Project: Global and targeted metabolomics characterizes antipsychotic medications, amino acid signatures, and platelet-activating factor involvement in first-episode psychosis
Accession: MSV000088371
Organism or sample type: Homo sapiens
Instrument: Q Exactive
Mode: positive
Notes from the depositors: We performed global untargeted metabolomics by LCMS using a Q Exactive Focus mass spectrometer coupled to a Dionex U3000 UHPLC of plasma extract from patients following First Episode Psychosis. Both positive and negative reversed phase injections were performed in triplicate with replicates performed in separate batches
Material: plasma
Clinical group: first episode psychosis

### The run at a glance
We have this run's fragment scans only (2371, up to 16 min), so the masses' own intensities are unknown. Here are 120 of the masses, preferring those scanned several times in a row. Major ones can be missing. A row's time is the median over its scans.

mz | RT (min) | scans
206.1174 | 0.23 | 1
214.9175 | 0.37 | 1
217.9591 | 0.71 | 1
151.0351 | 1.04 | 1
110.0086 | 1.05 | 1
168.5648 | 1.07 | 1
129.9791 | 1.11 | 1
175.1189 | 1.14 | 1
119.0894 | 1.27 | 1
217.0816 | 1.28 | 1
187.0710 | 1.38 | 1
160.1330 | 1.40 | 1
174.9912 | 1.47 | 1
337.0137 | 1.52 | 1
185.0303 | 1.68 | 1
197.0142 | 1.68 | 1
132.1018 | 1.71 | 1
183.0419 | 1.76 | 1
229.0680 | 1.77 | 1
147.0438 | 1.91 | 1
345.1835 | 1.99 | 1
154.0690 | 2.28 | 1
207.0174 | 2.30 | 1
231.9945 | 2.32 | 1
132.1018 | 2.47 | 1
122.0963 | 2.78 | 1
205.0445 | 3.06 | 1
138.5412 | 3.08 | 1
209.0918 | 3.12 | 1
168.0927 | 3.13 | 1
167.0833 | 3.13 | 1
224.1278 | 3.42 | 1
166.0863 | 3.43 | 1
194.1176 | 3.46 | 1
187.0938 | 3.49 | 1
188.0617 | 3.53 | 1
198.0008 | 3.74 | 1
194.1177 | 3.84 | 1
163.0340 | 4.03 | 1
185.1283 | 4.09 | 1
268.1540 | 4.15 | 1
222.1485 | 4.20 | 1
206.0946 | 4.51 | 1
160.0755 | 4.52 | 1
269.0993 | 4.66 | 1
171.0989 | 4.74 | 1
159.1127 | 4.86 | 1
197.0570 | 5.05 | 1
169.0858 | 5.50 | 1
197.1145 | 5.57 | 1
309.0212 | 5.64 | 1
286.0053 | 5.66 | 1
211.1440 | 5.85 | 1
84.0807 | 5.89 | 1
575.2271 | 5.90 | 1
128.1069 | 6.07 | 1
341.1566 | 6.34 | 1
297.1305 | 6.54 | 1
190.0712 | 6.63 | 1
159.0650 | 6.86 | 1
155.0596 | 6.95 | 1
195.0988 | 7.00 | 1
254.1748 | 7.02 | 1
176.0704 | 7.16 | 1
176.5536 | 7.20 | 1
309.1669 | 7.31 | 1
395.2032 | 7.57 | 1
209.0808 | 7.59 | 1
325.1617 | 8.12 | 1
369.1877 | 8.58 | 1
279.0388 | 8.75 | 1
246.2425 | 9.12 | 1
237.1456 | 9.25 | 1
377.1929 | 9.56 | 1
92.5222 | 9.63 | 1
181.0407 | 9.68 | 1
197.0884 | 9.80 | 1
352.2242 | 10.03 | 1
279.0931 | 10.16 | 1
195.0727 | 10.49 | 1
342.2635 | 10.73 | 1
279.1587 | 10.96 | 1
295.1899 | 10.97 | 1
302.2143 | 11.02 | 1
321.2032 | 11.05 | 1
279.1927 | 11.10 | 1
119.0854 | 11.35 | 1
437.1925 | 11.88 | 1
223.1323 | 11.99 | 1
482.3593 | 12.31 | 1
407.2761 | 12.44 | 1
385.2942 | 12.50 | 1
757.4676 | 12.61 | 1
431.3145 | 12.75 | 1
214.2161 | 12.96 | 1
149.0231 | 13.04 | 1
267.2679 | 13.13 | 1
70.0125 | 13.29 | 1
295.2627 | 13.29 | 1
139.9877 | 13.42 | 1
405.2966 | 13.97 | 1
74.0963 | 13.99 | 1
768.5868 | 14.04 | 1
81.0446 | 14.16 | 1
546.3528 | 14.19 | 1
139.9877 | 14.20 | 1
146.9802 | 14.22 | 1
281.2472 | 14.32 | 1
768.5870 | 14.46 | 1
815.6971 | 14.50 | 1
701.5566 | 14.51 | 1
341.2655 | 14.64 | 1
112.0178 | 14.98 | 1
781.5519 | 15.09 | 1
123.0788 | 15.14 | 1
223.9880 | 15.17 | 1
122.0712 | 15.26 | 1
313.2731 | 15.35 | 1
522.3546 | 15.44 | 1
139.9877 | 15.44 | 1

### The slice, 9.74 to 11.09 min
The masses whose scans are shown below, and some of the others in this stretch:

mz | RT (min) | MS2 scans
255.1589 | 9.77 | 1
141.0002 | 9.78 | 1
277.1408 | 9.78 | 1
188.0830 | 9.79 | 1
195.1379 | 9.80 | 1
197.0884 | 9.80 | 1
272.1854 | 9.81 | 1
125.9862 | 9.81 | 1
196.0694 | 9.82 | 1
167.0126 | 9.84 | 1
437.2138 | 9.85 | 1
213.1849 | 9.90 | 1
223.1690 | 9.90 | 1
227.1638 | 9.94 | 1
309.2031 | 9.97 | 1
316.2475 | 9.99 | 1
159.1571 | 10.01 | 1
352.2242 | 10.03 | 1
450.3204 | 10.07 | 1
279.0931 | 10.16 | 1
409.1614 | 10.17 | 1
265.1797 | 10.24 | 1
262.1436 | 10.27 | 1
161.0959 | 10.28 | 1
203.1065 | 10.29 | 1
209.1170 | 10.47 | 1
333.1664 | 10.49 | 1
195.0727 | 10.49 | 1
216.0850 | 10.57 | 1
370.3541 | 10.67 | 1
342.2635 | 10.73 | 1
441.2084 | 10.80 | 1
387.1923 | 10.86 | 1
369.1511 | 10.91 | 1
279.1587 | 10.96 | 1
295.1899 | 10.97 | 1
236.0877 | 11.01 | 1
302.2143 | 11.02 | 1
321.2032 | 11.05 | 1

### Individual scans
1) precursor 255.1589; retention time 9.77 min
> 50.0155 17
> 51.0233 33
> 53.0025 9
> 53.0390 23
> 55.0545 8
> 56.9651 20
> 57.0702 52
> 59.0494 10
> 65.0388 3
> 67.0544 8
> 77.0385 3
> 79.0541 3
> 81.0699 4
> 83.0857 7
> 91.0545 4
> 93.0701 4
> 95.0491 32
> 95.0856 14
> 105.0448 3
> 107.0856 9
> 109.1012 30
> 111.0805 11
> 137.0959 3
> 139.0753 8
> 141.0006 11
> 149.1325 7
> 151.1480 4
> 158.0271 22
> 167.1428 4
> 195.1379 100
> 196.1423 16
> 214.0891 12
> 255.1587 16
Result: Ion C14H23O4+, likely [M+H]+ of C14H22O4; structure open.
Peaks: 50.0155 C4H2+•; 51.0233 C4H3+; 53.0025 C3HO+; 53.0390 C4H5+; 55.0545 C4H7+; 57.0702 C4H9+; 59.0494 C3H7O+; 67.0544 C5H7+; 81.0699 C6H9+; 83.0857 C6H11+; 93.0701 C7H9+; 95.0491 C6H7O+; 95.0856 C7H11+; 107.0856 C8H11+; 109.1012 C8H13+; 111.0805 C7H11O+; 139.0753 C8H11O2+; 149.1325 C11H17+; 195.1379 C12H19O2+; 255.1587 precursor

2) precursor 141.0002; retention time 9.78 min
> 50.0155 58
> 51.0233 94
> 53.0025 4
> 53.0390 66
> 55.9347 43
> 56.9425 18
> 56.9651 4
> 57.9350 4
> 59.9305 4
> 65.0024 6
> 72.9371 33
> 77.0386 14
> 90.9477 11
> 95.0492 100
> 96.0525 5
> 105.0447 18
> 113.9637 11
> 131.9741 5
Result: The ion is C6H5O2S+. Some main peaks are unassigned, so the spectrum may be mixed.

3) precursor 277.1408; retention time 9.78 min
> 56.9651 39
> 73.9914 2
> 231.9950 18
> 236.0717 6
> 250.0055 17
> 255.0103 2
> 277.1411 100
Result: Comes out with scan 1, and together they fit one molecule, C14H22O4, as [M+H]+ there and [M+Na]+ here. That would make the ion C14H22NaO4+.

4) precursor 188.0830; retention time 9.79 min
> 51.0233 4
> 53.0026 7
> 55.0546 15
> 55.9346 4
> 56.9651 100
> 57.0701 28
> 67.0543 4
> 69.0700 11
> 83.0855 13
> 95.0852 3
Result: Likely calcium adduct ion: CaC6H16N2O2+.

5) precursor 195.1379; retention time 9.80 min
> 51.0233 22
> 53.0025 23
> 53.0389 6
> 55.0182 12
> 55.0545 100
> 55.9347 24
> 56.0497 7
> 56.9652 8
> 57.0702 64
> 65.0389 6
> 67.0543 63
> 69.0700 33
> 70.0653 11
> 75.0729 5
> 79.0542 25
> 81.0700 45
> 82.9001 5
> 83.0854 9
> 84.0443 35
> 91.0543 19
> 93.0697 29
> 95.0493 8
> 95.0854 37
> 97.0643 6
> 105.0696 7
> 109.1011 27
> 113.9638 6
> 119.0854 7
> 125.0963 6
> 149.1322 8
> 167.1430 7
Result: Small ions: 167.1430 C11H19O+, 149.1322 C11H17+, 125.0963 C8H13O+, 119.0854 C9H11+, 109.1011 C8H13+, 105.0696 C8H9+, 95.0854 C7H11+, 95.0493 C6H7O+, 93.0697 C7H9+, 91.0543 C7H7+, 83.0854 C6H11+, 81.0700 C6H9+, 79.0542 C6H7+, 69.0700 C5H9+, 67.0543 C5H7+, 65.0389 C5H5+, 57.0702 C4H9+, 55.0545 C4H7+, 55.0182 C3H3O+, 53.0389 C4H5+, 51.0233 C4H3+. Possible markers: 91.0543 (benzyl or tropylium).

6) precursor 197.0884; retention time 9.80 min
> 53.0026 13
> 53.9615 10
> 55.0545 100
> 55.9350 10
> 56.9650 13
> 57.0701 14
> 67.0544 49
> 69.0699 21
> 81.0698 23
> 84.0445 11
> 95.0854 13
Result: Small ions: 84.0445 C4H6NO+, 69.0699 C5H9+, 67.0544 C5H7+, 57.0701 C4H9+, 55.0545 C4H7+.

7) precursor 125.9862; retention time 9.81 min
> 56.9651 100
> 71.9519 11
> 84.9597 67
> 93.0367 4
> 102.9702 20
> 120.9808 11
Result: Likely inorganic or metal-containing ion.

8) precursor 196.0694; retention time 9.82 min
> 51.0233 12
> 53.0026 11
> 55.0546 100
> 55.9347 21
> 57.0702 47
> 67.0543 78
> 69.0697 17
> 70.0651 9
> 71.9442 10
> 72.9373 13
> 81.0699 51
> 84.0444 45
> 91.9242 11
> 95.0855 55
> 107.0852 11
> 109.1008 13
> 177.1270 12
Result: Small ions: 84.0444 C4H6NO+, 70.0651 C4H8N+. Possible markers: 84.0444 (glutamate or glutamine fragment).

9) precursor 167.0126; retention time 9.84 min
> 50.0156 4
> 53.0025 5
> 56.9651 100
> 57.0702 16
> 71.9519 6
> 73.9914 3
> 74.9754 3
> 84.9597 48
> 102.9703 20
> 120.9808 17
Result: Likely inorganic or metal-containing ion.

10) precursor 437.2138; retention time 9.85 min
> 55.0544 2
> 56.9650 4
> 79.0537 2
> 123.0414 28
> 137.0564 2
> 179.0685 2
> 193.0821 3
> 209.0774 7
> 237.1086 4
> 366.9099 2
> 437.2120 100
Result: Ion formula probably C21H34NaO8+.
Peaks: 55.0544 C4H7+; 79.0537 C6H7+; 123.0414 C5H8NaO2+; 137.0564 C6H10NaO2+; 179.0685 C8H12NaO3+; 209.0774 C9H14NaO4+; 237.1086 C11H18NaO4+; 437.2120 precursor

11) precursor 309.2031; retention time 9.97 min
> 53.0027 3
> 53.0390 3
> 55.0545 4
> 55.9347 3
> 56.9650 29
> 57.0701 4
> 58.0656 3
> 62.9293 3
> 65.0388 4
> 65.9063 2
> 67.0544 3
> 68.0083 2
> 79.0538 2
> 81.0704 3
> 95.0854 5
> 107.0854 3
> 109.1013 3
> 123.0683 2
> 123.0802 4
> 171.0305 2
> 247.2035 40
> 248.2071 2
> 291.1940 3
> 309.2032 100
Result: Ion formula probably C16H30NaO4+.
Peaks: 53.0027 C3HO+; 53.0390 C4H5+; 55.0545 C4H7+; 57.0701 C4H9+; 65.0388 C5H5+; 67.0544 C5H7+; 79.0538 C6H7+; 81.0704 C6H9+; 95.0854 C7H11+; 107.0854 C8H11+; 109.1013 C8H13+; 123.0802 C8H11O+; 247.2035 C15H28NaO+; 291.1940 C16H28NaO3+; 309.2032 precursor

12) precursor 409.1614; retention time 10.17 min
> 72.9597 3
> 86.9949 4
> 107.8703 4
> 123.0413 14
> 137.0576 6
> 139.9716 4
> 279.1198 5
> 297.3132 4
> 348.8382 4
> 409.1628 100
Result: Ion formula probably C22H26NaO6+.
Peaks: 123.0413 C5H8NaO2+; 137.0576 C6H10NaO2+; 279.1198 C13H20NaO5+; 409.1628 precursor

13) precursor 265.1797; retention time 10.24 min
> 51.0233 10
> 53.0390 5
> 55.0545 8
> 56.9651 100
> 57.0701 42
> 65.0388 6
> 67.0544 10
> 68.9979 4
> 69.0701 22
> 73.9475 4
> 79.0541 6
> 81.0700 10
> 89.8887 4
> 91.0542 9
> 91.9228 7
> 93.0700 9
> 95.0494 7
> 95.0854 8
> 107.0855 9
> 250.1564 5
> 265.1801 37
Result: Ion formula probably C16H25O3+.

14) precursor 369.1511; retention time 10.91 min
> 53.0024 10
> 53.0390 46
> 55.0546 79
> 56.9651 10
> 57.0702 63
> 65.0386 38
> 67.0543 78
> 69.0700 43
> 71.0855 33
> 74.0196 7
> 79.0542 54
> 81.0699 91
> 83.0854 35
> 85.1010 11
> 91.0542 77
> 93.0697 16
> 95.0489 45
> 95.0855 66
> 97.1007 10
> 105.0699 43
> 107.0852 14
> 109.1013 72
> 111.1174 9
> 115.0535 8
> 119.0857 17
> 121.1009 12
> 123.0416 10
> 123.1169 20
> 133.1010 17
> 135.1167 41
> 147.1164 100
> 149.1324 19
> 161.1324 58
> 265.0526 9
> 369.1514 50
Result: Ion formula probably C16H26NaO8+. The call may need more than this one scan.
Peaks: 53.0024 C3HO+; 53.0390 C4H5+; 55.0546 C4H7+; 57.0702 C4H9+; 65.0386 C5H5+; 67.0543 C5H7+; 69.0700 C5H9+; 71.0855 C5H11+; 79.0542 C6H7+; 81.0699 C6H9+; 83.0854 C6H11+; 85.1010 C6H13+; 91.0542 C7H7+; 93.0697 C7H9+; 95.0489 C6H7O+; 95.0855 C7H11+; 97.1007 C7H13+; 105.0699 C8H9+; 107.0852 C8H11+; 109.1013 C8H13+; 111.1174 C8H15+; 115.0535 C9H7+; 119.0857 C9H11+; 121.1009 C9H13+; 123.0416 C5H8NaO2+; 123.1169 C9H15+; 133.1010 C10H13+; 135.1167 C10H15+; 147.1164 C11H15+; 149.1324 C11H17+; 161.1324 C12H17+; 369.1514 precursor

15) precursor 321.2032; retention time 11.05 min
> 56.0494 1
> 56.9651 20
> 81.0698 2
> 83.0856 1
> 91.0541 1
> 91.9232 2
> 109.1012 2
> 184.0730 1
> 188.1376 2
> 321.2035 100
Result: Small ions: 109.1012 C8H13+, 91.0541 C7H7+, 83.0856 C6H11+, 81.0698 C6H9+, 56.0494 C3H6N+.

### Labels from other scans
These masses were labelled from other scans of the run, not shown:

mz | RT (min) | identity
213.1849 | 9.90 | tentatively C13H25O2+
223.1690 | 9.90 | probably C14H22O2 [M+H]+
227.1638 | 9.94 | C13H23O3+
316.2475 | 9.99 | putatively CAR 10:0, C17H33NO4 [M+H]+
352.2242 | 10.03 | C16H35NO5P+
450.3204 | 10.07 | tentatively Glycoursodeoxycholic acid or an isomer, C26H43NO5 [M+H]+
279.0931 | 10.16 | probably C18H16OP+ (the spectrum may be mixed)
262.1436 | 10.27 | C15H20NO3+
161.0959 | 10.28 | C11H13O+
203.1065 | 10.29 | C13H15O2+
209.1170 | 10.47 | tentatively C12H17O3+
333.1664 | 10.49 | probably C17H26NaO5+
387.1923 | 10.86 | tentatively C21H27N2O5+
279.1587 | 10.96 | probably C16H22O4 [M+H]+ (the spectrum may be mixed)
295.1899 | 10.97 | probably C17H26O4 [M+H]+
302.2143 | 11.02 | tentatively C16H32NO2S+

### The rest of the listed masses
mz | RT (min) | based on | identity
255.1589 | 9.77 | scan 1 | probably C14H22O4 [M+H]+
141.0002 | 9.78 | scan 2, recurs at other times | probably C6H5O2S+ (the spectrum may be mixed) (perhaps background, or a peak's tail)
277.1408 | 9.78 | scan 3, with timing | probably [M+Na]+ of the molecule that gives 255.1589 (C14H22O4)
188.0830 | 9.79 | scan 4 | probably a calcium adduct ion
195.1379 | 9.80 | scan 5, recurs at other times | unlabelled (perhaps background, or a peak's tail)
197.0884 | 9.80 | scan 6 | unlabelled
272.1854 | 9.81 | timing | probably [M+NH4]+ of the molecule that gives 255.1589 (C14H22O4)
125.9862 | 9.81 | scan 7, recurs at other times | probably an inorganic or metal-containing ion (perhaps background, or a peak's tail)
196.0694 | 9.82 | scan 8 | unlabelled
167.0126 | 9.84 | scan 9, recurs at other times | probably an inorganic or metal-containing ion (perhaps background, or a peak's tail)
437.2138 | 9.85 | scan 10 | tentatively C21H34NaO8+
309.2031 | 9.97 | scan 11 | tentatively C16H30NaO4+
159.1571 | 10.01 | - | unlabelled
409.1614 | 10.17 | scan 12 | tentatively C22H26NaO6+
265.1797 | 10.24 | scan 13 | tentatively C16H25O3+
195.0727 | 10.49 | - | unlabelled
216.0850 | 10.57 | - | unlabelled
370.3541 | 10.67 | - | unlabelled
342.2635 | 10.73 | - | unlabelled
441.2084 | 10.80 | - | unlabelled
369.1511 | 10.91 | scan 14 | tentatively C16H26NaO8+
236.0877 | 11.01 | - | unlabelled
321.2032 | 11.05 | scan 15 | unlabelled

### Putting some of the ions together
- At 9.77 min, 3 masses probably come from one molecule, C14H22O4: 255.1589 [M+H]+, 277.1408 [M+Na]+ and 272.1854 [M+NH4]+.